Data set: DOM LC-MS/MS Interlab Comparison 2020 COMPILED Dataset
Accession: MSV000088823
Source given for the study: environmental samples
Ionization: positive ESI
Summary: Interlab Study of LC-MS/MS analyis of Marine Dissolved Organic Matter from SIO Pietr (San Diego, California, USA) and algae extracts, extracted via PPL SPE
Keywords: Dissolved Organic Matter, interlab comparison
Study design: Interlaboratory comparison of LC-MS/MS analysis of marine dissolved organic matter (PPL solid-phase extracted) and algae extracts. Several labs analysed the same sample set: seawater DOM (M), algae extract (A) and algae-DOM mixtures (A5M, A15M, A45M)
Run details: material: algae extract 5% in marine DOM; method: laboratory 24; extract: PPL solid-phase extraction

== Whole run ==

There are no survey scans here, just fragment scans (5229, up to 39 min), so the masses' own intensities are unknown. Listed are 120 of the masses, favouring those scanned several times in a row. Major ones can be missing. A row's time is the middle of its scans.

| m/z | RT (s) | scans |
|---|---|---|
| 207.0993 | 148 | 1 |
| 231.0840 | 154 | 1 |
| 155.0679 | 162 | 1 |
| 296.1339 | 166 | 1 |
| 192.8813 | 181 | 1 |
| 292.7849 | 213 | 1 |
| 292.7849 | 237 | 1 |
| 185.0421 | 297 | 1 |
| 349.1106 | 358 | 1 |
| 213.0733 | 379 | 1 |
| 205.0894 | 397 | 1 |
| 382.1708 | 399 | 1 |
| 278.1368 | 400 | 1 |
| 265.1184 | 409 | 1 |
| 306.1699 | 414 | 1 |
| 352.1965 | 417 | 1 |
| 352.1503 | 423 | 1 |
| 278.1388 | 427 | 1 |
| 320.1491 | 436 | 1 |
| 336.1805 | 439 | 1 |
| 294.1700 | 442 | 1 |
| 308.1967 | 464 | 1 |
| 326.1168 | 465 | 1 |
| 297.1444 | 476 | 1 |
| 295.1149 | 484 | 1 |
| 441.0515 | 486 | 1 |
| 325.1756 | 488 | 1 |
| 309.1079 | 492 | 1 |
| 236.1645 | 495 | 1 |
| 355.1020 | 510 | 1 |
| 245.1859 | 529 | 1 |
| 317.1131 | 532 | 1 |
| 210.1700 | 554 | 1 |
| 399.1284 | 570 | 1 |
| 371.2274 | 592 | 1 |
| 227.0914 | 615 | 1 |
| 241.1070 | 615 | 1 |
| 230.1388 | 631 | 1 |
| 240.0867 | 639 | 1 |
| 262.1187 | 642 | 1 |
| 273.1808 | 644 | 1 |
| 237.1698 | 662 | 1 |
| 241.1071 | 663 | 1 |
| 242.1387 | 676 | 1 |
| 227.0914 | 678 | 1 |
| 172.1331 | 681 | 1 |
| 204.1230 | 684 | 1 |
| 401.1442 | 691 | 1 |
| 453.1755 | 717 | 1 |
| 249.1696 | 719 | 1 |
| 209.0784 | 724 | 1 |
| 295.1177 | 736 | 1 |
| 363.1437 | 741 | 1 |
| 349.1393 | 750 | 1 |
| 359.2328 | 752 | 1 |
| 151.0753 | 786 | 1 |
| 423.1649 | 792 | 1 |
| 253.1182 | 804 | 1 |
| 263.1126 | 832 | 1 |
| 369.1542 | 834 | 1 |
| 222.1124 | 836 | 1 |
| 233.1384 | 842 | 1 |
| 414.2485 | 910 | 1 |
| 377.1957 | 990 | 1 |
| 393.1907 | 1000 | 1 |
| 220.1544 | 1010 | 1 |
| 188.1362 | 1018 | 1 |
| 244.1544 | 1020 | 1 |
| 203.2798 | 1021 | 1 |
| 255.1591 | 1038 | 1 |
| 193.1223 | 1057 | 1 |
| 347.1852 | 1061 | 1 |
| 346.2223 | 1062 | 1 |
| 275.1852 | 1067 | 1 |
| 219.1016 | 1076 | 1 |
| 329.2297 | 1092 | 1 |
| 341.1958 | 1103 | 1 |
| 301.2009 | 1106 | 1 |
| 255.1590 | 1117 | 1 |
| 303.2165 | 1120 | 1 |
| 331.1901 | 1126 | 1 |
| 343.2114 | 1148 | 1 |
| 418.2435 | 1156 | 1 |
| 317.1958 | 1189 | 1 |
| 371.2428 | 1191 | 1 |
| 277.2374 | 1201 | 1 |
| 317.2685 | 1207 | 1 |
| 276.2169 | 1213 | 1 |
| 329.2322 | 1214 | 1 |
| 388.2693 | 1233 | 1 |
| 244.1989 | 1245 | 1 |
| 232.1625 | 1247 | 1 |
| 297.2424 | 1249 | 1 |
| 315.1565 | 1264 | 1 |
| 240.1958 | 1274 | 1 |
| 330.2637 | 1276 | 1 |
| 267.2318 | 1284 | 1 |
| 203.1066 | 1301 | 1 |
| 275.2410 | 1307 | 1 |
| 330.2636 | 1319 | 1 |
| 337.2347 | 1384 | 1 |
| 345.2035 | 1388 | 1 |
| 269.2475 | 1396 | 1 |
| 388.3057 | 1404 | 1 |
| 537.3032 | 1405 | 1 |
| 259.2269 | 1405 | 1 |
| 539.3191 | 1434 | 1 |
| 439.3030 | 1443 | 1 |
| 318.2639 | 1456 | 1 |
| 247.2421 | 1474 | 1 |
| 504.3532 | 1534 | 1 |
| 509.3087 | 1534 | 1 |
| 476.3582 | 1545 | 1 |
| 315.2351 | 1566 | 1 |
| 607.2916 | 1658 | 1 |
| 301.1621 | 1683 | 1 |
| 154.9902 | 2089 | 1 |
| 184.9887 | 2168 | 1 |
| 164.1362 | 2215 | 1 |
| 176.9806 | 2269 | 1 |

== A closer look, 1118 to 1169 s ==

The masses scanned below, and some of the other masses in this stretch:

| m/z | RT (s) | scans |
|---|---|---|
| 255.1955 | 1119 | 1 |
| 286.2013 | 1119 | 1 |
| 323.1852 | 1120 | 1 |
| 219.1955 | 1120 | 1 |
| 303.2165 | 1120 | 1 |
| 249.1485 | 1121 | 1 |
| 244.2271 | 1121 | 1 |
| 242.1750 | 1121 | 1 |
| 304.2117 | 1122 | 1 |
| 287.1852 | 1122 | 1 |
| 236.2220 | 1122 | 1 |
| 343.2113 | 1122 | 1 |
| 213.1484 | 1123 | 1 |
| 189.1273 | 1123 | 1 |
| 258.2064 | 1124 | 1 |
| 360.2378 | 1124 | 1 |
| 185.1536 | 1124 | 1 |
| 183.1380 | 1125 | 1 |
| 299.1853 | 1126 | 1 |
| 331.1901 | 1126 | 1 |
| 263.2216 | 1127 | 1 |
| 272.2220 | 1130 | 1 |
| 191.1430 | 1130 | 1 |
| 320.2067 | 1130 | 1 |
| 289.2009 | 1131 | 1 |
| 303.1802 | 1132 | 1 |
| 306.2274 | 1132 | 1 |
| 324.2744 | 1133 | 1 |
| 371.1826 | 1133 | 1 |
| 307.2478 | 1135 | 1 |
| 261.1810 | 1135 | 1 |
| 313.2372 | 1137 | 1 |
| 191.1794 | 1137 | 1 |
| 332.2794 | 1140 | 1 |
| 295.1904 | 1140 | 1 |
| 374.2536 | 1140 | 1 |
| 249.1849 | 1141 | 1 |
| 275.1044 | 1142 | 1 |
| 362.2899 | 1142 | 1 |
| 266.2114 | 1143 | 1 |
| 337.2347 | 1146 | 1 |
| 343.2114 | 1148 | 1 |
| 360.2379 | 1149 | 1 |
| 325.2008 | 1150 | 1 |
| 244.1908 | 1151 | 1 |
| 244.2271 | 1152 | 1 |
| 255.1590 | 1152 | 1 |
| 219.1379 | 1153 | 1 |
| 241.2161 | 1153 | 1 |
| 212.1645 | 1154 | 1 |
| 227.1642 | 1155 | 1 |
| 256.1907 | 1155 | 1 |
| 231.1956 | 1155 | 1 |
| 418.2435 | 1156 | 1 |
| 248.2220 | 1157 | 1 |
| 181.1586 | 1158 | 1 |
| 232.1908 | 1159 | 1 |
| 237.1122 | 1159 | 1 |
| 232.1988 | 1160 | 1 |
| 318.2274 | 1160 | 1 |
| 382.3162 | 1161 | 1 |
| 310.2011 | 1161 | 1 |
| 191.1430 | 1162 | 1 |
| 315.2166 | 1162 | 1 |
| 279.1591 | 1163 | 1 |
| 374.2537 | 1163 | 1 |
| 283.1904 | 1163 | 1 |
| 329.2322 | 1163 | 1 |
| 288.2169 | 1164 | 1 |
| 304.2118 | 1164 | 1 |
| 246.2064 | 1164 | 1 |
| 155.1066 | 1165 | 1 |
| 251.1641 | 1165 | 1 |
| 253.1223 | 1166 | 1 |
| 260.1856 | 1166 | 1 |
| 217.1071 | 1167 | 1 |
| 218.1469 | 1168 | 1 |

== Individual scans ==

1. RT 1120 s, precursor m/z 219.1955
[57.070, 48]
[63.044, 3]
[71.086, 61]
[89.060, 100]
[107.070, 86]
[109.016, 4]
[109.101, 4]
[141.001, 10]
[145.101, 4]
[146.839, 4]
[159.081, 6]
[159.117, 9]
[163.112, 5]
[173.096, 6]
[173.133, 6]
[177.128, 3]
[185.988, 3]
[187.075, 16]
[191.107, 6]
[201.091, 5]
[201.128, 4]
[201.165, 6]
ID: C12H27O3+; most likely C12H26O3 as [M+H]+. No structure assigned. Confidence 0.95.
Annotated peaks:
  57.070 = C4H9+
  71.086 = C5H11+
  107.070 = C4H11O3+

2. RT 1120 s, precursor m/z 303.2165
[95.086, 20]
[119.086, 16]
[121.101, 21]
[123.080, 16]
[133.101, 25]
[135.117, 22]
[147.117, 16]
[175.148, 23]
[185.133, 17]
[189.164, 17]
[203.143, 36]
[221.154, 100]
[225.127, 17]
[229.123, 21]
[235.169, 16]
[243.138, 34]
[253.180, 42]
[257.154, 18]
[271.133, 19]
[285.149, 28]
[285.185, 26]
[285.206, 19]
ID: C16H31O5+; most likely C16H30O5 as [M+H]+. No structure assigned. Confidence 0.91.
Structure candidates for C16H30O5 [M+H]+, most likely first:
  Plakortether F, CCC(CC1(C)CC(CC)C(OC)O1)C(O)CC(=O)OC, p=0.14
  dimethyl 3-hydroxytetradecanedioate, COC(=O)CCCCCCCCCCC(O)CC(=O)OC, p=0.04
  other, p=0.82
Annotated peaks:
  95.086 = C7H11+
  119.086 = C9H11+
  121.101 = C9H13+
  123.080 = C8H11O+
  133.101 = C10H13+
  135.117 = C10H15+
  147.117 = C11H15+
  175.148 = C13H19+
  185.133 = C14H17+
  189.164 = C14H21+
  203.143 = C14H19O+
  221.154 = C14H21O2+
  235.169 = C15H23O2+
  253.180 = C15H25O3+
  285.206 = C16H29O4+

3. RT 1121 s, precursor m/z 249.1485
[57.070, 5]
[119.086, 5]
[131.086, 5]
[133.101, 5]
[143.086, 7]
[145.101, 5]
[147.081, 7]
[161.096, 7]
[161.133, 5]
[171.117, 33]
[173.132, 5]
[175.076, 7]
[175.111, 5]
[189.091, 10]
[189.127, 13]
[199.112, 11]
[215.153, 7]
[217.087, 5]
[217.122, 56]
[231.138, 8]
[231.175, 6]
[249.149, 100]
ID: The ion is C15H21O3+. Confidence 1.00.
Annotated peaks:
  57.070 = C4H9+
  119.086 = C9H11+
  131.086 = C10H11+
  133.101 = C10H13+
  143.086 = C11H11+
  145.101 = C11H13+
  147.081 = C10H11O+
  161.096 = C11H13O+
  161.133 = C12H17+
  171.117 = C13H15+
  173.132 = C13H17+
  175.076 = C11H11O2+
  175.111 = C12H15O+
  189.091 = C12H13O2+
  189.127 = C13H17O+
  199.112 = C14H15O+
  217.122 = C14H17O2+
  231.138 = C15H19O2+
  249.149 = C15H21O3+ (precursor)

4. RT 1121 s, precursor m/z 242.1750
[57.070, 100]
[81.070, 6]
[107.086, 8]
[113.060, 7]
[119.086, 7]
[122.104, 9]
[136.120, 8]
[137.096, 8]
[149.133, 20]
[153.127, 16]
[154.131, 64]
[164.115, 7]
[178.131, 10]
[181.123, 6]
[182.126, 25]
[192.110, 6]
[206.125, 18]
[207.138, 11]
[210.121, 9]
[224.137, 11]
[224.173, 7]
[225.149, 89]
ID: C13H24NO3+; most likely C13H20O3 as [M+NH4]+. No structure assigned. Confidence 0.94.
Annotated peaks:
  57.070 = C4H9+
  81.070 = C6H9+
  107.086 = C8H11+
  113.060 = C6H9O2+
  119.086 = C9H11+
  137.096 = C9H13O+
  149.133 = C11H17+
  153.127 = C10H17O+
  181.123 = C11H17O2+
  207.138 = C13H19O2+
  225.149 = C13H21O3+

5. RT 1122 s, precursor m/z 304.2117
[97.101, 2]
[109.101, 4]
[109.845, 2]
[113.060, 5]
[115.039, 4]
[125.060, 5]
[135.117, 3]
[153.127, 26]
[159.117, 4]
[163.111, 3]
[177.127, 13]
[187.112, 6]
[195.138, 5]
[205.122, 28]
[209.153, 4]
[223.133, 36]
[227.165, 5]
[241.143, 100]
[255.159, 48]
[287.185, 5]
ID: The ion is C15H30NO5+. Confidence 1.00.
Annotated peaks:
  109.101 = C8H13+
  113.060 = C6H9O2+
  125.060 = C7H9O2+
  153.127 = C10H17O+
  177.127 = C12H17O+
  187.112 = C13H15O+
  195.138 = C12H19O2+
  205.122 = C13H17O2+
  223.133 = C13H19O3+
  227.165 = C13H23O3+
  241.143 = C13H21O4+
  255.159 = C14H23O4+
  287.185 = C15H27O5+

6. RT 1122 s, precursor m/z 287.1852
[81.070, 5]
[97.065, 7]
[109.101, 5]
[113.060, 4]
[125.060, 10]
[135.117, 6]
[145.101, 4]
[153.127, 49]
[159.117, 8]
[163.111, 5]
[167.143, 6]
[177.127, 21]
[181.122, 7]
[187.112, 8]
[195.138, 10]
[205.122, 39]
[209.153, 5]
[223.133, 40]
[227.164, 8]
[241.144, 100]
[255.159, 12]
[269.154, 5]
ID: C15H27O5+; most likely C15H26O5 as [M+H]+. No structure assigned. Confidence 0.99.
Annotated peaks:
  81.070 = C6H9+
  97.065 = C6H9O+
  109.101 = C8H13+
  113.060 = C6H9O2+
  125.060 = C7H9O2+
  135.117 = C10H15+
  145.101 = C11H13+
  153.127 = C10H17O+
  159.117 = C12H15+
  167.143 = C11H19O+
  177.127 = C12H17O+
  181.122 = C11H17O2+
  187.112 = C13H15O+
  195.138 = C12H19O2+
  205.122 = C13H17O2+
  209.153 = C13H21O2+
  223.133 = C13H19O3+
  227.164 = C13H23O3+
  241.144 = C13H21O4+
  255.159 = C14H23O4+

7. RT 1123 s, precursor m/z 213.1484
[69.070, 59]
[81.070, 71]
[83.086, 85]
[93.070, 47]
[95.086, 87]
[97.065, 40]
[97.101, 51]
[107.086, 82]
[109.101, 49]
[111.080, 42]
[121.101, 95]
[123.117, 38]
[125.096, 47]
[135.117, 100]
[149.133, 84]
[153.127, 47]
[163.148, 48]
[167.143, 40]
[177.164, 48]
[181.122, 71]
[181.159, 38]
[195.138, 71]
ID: The ion is C12H21O3+. Confidence 1.00.
Annotated peaks:
  69.070 = C5H9+
  81.070 = C6H9+
  83.086 = C6H11+
  93.070 = C7H9+
  95.086 = C7H11+
  97.065 = C6H9O+
  97.101 = C7H13+
  107.086 = C8H11+
  109.101 = C8H13+
  111.080 = C7H11O+
  121.101 = C9H13+
  123.117 = C9H15+
  125.096 = C8H13O+
  135.117 = C10H15+
  149.133 = C11H17+
  153.127 = C10H17O+
  167.143 = C11H19O+
  181.122 = C11H17O2+
  195.138 = C12H19O2+

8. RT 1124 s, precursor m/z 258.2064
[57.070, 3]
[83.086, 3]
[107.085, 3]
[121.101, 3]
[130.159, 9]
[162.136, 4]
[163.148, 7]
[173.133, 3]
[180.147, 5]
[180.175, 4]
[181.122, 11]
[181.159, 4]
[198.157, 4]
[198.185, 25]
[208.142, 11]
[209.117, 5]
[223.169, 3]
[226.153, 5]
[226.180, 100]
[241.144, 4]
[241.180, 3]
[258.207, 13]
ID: C14H28NO3+; most likely C14H27NO3 as [M+H]+. No structure assigned. Confidence 0.98.
Annotated peaks:
  130.159 = C8H20N+
  163.148 = C12H19+
  181.122 = C11H17O2+
  181.159 = C12H21O+
  198.185 = C12H24NO+
  226.180 = C13H24NO2+
  258.207 = C14H28NO3+ (precursor)

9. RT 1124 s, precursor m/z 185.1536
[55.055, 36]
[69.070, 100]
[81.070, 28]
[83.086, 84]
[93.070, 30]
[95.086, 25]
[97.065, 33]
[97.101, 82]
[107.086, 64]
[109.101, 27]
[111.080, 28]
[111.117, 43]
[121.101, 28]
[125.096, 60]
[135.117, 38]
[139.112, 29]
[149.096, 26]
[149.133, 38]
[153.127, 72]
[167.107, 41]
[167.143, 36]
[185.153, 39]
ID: C11H21O2+; most likely C11H20O2 as [M+H]+. No structure assigned. Confidence 0.86.
Annotated peaks:
  55.055 = C4H7+
  69.070 = C5H9+
  81.070 = C6H9+
  83.086 = C6H11+
  93.070 = C7H9+
  95.086 = C7H11+
  97.065 = C6H9O+
  97.101 = C7H13+
  107.086 = C8H11+
  109.101 = C8H13+
  111.080 = C7H11O+
  111.117 = C8H15+
  121.101 = C9H13+
  125.096 = C8H13O+
  135.117 = C10H15+
  139.112 = C9H15O+
  149.133 = C11H17+
  153.127 = C10H17O+
  167.143 = C11H19O+
  185.153 = C11H21O2+ (precursor)

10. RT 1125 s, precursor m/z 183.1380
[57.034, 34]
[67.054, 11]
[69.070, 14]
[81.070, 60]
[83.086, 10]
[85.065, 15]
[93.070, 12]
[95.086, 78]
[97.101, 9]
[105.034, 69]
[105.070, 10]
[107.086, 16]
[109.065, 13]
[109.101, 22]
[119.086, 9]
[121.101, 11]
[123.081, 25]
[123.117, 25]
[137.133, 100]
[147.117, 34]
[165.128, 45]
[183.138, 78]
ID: The ion is C11H19O2+. Confidence 1.00.
Annotated peaks:
  57.034 = C3H5O+
  67.054 = C5H7+
  69.070 = C5H9+
  81.070 = C6H9+
  83.086 = C6H11+
  85.065 = C5H9O+
  93.070 = C7H9+
  95.086 = C7H11+
  97.101 = C7H13+
  105.070 = C8H9+
  107.086 = C8H11+
  109.065 = C7H9O+
  109.101 = C8H13+
  119.086 = C9H11+
  121.101 = C9H13+
  123.081 = C8H11O+
  123.117 = C9H15+
  137.133 = C10H17+
  147.117 = C11H15+
  165.128 = C11H17O+
  183.138 = C11H19O2+ (precursor)

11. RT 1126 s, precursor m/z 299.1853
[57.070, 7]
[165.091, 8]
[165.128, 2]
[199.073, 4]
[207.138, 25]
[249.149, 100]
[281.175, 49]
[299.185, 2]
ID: C16H27O5+; most likely C16H26O5 as [M+H]+. No structure assigned. Confidence 0.97.
Annotated peaks:
  57.070 = C4H9+
  165.091 = C10H13O2+
  207.138 = C13H19O2+
  249.149 = C15H21O3+
  281.175 = C16H25O4+
  299.185 = C16H27O5+ (precursor)

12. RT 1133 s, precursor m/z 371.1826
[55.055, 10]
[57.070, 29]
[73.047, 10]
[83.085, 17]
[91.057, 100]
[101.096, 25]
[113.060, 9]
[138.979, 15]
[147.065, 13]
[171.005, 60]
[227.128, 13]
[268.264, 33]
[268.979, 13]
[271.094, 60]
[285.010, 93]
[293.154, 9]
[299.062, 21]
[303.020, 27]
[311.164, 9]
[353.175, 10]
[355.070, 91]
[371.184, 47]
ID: Tentative composition C20H28NaO5+. Much of the strong signal is not assigned to this ion.

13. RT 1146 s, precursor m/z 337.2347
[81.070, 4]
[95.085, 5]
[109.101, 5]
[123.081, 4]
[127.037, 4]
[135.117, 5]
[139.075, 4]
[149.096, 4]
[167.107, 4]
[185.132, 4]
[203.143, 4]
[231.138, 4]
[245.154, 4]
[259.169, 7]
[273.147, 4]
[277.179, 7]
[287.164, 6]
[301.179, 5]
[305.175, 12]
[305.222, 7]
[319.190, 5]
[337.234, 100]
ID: Tentative composition C18H34NaO4+. This ion alone may not settle the call.

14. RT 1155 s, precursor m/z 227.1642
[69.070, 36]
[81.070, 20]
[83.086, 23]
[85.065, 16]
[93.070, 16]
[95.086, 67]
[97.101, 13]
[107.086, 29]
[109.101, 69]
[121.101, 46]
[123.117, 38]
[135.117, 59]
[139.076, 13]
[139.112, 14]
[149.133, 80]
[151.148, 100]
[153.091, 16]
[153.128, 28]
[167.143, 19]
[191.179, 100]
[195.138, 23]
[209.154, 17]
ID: C13H23O3+; most likely C13H22O3 as [M+H]+. No structure assigned. Confidence 0.82.
Annotated peaks:
  69.070 = C5H9+
  81.070 = C6H9+
  83.086 = C6H11+
  85.065 = C5H9O+
  93.070 = C7H9+
  95.086 = C7H11+
  97.101 = C7H13+
  107.086 = C8H11+
  109.101 = C8H13+
  121.101 = C9H13+
  123.117 = C9H15+
  135.117 = C10H15+
  139.076 = C8H11O2+
  139.112 = C9H15O+
  149.133 = C11H17+
  151.148 = C11H19+
  153.091 = C9H13O2+
  153.128 = C10H17O+
  167.143 = C11H19O+
  195.138 = C12H19O2+
  209.154 = C13H21O2+

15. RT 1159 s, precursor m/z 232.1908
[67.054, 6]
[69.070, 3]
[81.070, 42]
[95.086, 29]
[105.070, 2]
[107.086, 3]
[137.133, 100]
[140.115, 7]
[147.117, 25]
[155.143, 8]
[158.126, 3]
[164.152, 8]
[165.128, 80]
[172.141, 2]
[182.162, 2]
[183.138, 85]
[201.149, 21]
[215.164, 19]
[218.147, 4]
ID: The ion is C12H26NO3+. Confidence 1.00. Likely class: Fatty Acyls.
Annotated peaks:
  67.054 = C5H7+
  81.070 = C6H9+
  95.086 = C7H11+
  137.133 = C10H17+
  147.117 = C11H15+
  155.143 = C10H19O+
  165.128 = C11H17O+
  183.138 = C11H19O2+
  201.149 = C11H21O3+
  215.164 = C12H23O3+

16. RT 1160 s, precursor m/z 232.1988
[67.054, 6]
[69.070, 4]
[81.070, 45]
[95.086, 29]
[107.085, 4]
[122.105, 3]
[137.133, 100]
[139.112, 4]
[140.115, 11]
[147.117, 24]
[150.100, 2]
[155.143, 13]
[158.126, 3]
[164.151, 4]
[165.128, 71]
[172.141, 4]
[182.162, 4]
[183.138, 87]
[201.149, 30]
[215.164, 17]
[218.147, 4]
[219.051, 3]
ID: C13H27O3+; most likely C13H26O3 as [M+H]+. No structure assigned. What was isolated is the M+1 isotope of that ion. Confidence 0.82.

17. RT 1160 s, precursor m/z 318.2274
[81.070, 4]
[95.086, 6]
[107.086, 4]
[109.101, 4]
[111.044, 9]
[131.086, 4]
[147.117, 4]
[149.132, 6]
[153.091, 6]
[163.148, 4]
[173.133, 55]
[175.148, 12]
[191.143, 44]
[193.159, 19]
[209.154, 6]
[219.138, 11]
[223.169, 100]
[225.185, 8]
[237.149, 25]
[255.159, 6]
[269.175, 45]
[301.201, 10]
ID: The ion is C16H32NO5+. Confidence 1.00.
Annotated peaks:
  81.070 = C6H9+
  95.086 = C7H11+
  107.086 = C8H11+
  109.101 = C8H13+
  111.044 = C6H7O2+
  147.117 = C11H15+
  149.132 = C11H17+
  153.091 = C9H13O2+
  173.133 = C13H17+
  175.148 = C13H19+
  191.143 = C13H19O+
  193.159 = C13H21O+
  209.154 = C13H21O2+
  219.138 = C14H19O2+
  223.169 = C14H23O2+
  225.185 = C14H25O2+
  237.149 = C14H21O3+
  255.159 = C14H23O4+
  269.175 = C15H25O4+
  301.201 = C16H29O5+

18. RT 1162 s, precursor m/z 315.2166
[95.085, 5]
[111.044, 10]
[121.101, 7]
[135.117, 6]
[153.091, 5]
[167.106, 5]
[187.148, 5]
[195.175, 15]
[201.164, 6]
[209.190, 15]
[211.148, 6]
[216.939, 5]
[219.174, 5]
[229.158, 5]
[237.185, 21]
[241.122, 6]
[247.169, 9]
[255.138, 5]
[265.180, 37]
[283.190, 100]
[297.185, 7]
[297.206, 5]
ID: C17H31O5+; most likely C17H30O5 as [M+H]+. No structure assigned. Confidence 0.98.
Annotated peaks:
  95.085 = C7H11+
  111.044 = C6H7O2+
  121.101 = C9H13+
  135.117 = C10H15+
  153.091 = C9H13O2+
  167.106 = C10H15O2+
  187.148 = C14H19+
  195.175 = C13H23O+
  201.164 = C15H21+
  209.190 = C14H25O+
  211.148 = C16H19+
  219.174 = C15H23O+
  229.158 = C16H21O+
  237.185 = C15H25O2+
  247.169 = C16H23O2+
  265.180 = C16H25O3+
  283.190 = C16H27O4+
  297.206 = C17H29O4+

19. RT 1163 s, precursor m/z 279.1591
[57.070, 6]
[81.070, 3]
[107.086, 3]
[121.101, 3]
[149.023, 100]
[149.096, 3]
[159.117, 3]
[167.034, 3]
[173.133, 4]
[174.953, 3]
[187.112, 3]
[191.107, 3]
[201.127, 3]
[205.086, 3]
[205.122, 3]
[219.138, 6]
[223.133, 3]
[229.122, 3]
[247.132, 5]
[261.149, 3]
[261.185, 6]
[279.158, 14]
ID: The ion is C16H23O4+. Confidence 1.00. Likely class: Benzene and substituted derivatives. May be an in-source fragment.
Annotated peaks:
  57.070 = C4H9+
  149.023 = C8H5O3+
  219.138 = C14H19O2+
  247.132 = C15H19O3+
  279.158 = C16H23O4+ (precursor)

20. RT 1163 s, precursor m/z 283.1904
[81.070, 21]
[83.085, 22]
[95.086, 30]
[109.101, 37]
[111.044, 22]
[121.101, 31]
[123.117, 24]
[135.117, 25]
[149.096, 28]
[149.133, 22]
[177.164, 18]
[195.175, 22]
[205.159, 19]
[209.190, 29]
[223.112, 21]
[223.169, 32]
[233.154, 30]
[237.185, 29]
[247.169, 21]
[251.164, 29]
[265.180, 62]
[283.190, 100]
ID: The ion is C16H27O4+. Confidence 0.92.
Annotated peaks:
  81.070 = C6H9+
  83.085 = C6H11+
  95.086 = C7H11+
  109.101 = C8H13+
  111.044 = C6H7O2+
  121.101 = C9H13+
  123.117 = C9H15+
  135.117 = C10H15+
  149.096 = C10H13O+
  149.133 = C11H17+
  177.164 = C13H21+
  195.175 = C13H23O+
  205.159 = C14H21O+
  209.190 = C14H25O+
  223.169 = C14H23O2+
  233.154 = C15H21O2+
  237.185 = C15H25O2+
  247.169 = C16H23O2+
  251.164 = C15H23O3+
  265.180 = C16H25O3+
  283.190 = C16H27O4+ (precursor)

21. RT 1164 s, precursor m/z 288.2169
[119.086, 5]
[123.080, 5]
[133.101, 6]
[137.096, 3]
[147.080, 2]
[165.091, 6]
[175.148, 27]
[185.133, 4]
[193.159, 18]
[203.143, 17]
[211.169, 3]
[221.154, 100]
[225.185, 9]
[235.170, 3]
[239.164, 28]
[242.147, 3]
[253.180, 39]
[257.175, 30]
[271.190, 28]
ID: The ion is C15H30NO4+. Confidence 1.00.
Annotated peaks:
  119.086 = C9H11+
  123.080 = C8H11O+
  133.101 = C10H13+
  175.148 = C13H19+
  185.133 = C14H17+
  193.159 = C13H21O+
  203.143 = C14H19O+
  221.154 = C14H21O2+
  225.185 = C14H25O2+
  239.164 = C14H23O3+
  253.180 = C15H25O3+
  257.175 = C14H25O4+
  271.190 = C15H27O4+

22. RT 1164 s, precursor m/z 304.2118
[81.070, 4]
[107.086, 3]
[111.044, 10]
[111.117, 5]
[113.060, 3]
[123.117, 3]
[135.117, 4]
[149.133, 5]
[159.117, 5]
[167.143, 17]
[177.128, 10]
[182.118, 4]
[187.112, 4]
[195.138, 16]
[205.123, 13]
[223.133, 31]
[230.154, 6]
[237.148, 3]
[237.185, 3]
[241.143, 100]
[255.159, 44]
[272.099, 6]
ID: The ion is C15H30NO5+. Confidence 1.00.
Annotated peaks:
  81.070 = C6H9+
  111.044 = C6H7O2+
  111.117 = C8H15+
  149.133 = C11H17+
  159.117 = C12H15+
  167.143 = C11H19O+
  177.128 = C12H17O+
  187.112 = C13H15O+
  195.138 = C12H19O2+
  205.123 = C13H17O2+
  223.133 = C13H19O3+
  241.143 = C13H21O4+
  255.159 = C14H23O4+

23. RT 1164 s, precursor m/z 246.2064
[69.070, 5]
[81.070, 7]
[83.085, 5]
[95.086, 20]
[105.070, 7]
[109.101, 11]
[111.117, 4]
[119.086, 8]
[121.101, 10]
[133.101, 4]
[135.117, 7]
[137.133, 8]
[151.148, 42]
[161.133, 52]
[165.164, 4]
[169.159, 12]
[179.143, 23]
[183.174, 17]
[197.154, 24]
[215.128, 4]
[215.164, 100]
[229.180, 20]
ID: The ion is C13H28NO3+. Confidence 1.00.
Annotated peaks:
  69.070 = C5H9+
  81.070 = C6H9+
  83.085 = C6H11+
  95.086 = C7H11+
  105.070 = C8H9+
  109.101 = C8H13+
  119.086 = C9H11+
  121.101 = C9H13+
  135.117 = C10H15+
  137.133 = C10H17+
  151.148 = C11H19+
  161.133 = C12H17+
  165.164 = C12H21+
  169.159 = C11H21O+
  179.143 = C12H19O+
  183.174 = C12H23O+
  197.154 = C12H21O2+
  215.164 = C12H23O3+
  229.180 = C13H25O3+

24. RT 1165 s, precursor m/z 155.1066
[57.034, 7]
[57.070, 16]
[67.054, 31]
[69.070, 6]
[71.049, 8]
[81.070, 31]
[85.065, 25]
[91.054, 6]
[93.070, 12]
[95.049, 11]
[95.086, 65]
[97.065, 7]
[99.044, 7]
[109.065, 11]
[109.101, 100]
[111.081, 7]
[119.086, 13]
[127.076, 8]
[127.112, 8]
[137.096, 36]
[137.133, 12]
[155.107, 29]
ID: C9H15O2+; most likely C9H14O2 as [M+H]+. No structure assigned. Confidence 0.82.
Structure candidates for C9H14O2 [M+H]+, most likely first:
  5-pent-1-enyloxolan-2-one, CCCC=CC1CCC(=O)O1, p=0.18
  other, p=0.82
Annotated peaks:
  57.034 = C3H5O+
  57.070 = C4H9+
  67.054 = C5H7+
  69.070 = C5H9+
  71.049 = C4H7O+
  81.070 = C6H9+
  85.065 = C5H9O+
  91.054 = C7H7+
  93.070 = C7H9+
  95.049 = C6H7O+
  95.086 = C7H11+
  97.065 = C6H9O+
  99.044 = C5H7O2+
  109.065 = C7H9O+
  109.101 = C8H13+
  111.081 = C7H11O+
  119.086 = C9H11+
  127.076 = C7H11O2+
  127.112 = C8H15O+
  137.096 = C9H13O+
  155.107 = C9H15O2+ (precursor)

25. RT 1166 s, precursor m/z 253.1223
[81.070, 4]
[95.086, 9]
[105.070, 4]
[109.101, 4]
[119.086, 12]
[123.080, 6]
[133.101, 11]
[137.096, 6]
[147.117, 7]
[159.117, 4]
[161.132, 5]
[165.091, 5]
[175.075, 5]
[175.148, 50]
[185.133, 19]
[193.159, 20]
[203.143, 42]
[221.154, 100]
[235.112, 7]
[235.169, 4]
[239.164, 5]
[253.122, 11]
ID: C17H17O2+; most likely C17H16O2 as [M+H]+. No structure assigned. Much of the strong signal is not assigned to this ion.

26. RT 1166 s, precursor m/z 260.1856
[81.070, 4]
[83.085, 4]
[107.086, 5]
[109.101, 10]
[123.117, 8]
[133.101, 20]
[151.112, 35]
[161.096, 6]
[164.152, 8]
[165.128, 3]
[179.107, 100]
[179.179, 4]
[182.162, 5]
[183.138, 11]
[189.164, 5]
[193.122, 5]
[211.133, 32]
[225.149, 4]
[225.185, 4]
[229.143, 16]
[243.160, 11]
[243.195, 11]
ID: The ion is C13H26NO4+. Confidence 1.00. Likely class: Fatty Acyls.
Annotated peaks:
  81.070 = C6H9+
  83.085 = C6H11+
  107.086 = C8H11+
  109.101 = C8H13+
  123.117 = C9H15+
  133.101 = C10H13+
  151.112 = C10H15O+
  161.096 = C11H13O+
  179.107 = C11H15O2+
  183.138 = C11H19O2+
  193.122 = C12H17O2+
  211.133 = C12H19O3+
  225.149 = C13H21O3+
  229.143 = C12H21O4+
  243.160 = C13H23O4+

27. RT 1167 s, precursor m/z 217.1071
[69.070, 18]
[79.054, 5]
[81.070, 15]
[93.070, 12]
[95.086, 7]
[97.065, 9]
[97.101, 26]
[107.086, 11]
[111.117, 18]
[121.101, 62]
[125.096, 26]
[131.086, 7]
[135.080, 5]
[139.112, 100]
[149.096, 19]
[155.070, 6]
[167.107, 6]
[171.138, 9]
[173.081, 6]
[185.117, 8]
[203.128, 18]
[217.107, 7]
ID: Tentative composition C10H17O5+. Confidence 0.72.
Annotated peaks:
  69.070 = C5H9+
  79.054 = C6H7+
  81.070 = C6H9+
  93.070 = C7H9+
  95.086 = C7H11+
  97.065 = C6H9O+
  97.101 = C7H13+
  107.086 = C8H11+
  111.117 = C8H15+
  121.101 = C9H13+
  125.096 = C8H13O+
  135.080 = C9H11O+
  139.112 = C9H15O+
  155.070 = C8H11O3+
  173.081 = C8H13O4+
  217.107 = C10H17O5+ (precursor)

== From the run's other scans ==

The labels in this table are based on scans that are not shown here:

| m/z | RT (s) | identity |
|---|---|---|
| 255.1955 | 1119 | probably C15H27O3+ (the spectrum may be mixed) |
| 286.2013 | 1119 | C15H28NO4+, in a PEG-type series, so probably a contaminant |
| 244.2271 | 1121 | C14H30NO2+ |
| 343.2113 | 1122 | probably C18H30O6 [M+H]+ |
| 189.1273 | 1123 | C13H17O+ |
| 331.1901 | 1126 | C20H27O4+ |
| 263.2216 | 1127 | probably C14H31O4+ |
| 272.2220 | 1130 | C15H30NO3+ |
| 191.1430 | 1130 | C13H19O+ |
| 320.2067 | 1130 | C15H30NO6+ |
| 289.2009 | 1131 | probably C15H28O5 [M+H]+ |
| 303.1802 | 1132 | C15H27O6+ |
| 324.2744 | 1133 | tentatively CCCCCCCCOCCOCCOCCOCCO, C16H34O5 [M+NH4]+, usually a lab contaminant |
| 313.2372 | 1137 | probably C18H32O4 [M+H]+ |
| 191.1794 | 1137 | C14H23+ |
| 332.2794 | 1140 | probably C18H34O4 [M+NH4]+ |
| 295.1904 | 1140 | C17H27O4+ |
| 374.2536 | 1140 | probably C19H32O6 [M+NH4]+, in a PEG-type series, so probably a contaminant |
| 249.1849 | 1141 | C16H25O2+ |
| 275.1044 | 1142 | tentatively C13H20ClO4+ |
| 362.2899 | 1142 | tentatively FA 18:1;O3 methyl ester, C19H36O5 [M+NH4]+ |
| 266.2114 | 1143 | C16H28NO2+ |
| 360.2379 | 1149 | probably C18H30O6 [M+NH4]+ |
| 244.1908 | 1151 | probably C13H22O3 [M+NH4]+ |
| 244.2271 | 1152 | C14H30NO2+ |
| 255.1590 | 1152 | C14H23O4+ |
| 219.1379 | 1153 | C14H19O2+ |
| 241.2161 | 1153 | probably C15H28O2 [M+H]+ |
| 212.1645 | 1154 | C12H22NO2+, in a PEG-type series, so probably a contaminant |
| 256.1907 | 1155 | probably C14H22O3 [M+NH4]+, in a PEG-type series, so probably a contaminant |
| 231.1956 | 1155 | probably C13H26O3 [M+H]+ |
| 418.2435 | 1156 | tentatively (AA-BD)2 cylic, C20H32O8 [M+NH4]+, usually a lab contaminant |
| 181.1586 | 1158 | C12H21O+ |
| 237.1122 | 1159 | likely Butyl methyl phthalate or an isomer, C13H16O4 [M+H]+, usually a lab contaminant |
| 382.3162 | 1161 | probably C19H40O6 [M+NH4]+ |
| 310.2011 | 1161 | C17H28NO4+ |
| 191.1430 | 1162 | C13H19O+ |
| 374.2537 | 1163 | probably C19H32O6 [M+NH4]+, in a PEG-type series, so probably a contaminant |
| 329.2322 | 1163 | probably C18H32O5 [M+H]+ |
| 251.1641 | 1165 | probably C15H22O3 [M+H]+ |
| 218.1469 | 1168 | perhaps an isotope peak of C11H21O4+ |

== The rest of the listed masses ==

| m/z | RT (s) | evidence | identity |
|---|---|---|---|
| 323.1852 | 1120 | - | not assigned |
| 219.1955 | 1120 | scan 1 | probably C12H26O3 [M+H]+ |
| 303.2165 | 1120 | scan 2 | probably C16H30O5 [M+H]+ |
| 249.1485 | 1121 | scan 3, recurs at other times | C15H21O3+ (perhaps background, or a peak's tail) |
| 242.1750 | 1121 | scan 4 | probably C13H20O3 [M+NH4]+, in a PEG-type series, so probably a contaminant |
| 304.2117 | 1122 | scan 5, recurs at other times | C15H30NO5+ (perhaps background, or a peak's tail) |
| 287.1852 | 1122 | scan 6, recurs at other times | probably C15H26O5 [M+H]+ (perhaps background, or a peak's tail) |
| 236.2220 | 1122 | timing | probably [M+NH4]+ of the molecule that gives 219.1955 (C12H26O3) |
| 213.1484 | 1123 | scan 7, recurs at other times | C12H21O3+ (perhaps background, or a peak's tail) |
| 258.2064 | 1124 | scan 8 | probably C14H27NO3 [M+H]+ |
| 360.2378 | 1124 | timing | probably [M+NH4]+ of the molecule that gives 343.2113 (C18H30O6) |
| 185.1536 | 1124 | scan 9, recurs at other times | probably C11H20O2 [M+H]+ (perhaps background, or a peak's tail) |
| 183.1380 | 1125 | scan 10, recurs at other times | C11H19O2+ (perhaps background, or a peak's tail) |
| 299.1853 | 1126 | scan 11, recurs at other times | probably C16H26O5 [M+H]+ (perhaps background, or a peak's tail) |
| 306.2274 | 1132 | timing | probably [M+NH4]+ of the molecule that gives 289.2009 (C15H28O5) |
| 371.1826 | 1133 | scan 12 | tentatively C20H28NaO5+ (the spectrum may be mixed) |
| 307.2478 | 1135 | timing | probably [M+H]+ of the molecule that gives 324.2744 (tentatively CCCCCCCCOCCOCCOCCOCCO), usually a lab contaminant |
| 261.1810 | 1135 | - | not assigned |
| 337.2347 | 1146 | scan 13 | tentatively C18H34NaO4+ |
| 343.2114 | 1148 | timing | probably [M+H]+ of the molecule that gives 360.2379 (C18H30O6) |
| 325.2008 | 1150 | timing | probably [M+H-H2O]+ of the molecule that gives 360.2379 (C18H30O6) |
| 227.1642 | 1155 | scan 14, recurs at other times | probably C13H22O3 [M+H]+ (perhaps background, or a peak's tail) |
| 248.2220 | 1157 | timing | probably [M+NH4]+ of the molecule that gives 231.1956 (C13H26O3) |
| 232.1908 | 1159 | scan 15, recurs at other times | C12H26NO3+ (perhaps background, or a peak's tail) |
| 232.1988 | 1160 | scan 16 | perhaps an isotope peak of C13H27O3+ |
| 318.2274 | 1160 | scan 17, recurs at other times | C16H32NO5+ (perhaps background, or a peak's tail) |
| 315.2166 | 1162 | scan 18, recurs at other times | probably C17H30O5 [M+H]+ (perhaps background, or a peak's tail) |
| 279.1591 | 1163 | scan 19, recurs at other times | C16H23O4+ (perhaps background, or a peak's tail) |
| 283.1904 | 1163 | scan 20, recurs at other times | C16H27O4+ (perhaps background, or a peak's tail) |
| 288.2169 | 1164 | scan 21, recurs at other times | C15H30NO4+ (perhaps background, or a peak's tail) |
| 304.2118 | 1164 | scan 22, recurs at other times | C15H30NO5+ (perhaps background, or a peak's tail) |
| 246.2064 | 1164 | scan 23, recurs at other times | C13H28NO3+ (perhaps background, or a peak's tail) |
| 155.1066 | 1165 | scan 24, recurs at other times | probably C9H14O2 [M+H]+ (perhaps background, or a peak's tail) |
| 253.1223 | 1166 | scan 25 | probably C17H16O2 [M+H]+ (the spectrum may be mixed) |
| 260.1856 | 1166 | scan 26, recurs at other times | C13H26NO4+ (perhaps background, or a peak's tail) |
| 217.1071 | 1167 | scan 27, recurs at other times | tentatively C10H17O5+ (perhaps background, or a peak's tail) |

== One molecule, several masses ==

- At 1120 s, 2 masses probably come from one molecule, C12H26O3: 219.1955 [M+H]+ and 236.2220 [M+NH4]+.
- At 1122 s, 2 masses probably come from one molecule, C18H30O6: 343.2113 [M+H]+ and 360.2378 [M+NH4]+.
- At 1131 s, 2 masses probably come from one molecule, C15H28O5: 289.2009 [M+H]+ and 306.2274 [M+NH4]+.
- At 1133 s, 2 masses probably come from one molecule, tentatively CCCCCCCCOCCOCCOCCOCCO (C16H34O5), usually a lab contaminant: 324.2744 [M+NH4]+ and 307.2478 [M+H]+.
- At 1149 s, 3 masses probably come from one molecule, C18H30O6: 360.2379 [M+NH4]+, 343.2114 [M+H]+ and 325.2008 [M+H-H2O]+.
- At 1155 s, 2 masses probably come from one molecule, C13H26O3: 231.1956 [M+H]+ and 248.2220 [M+NH4]+.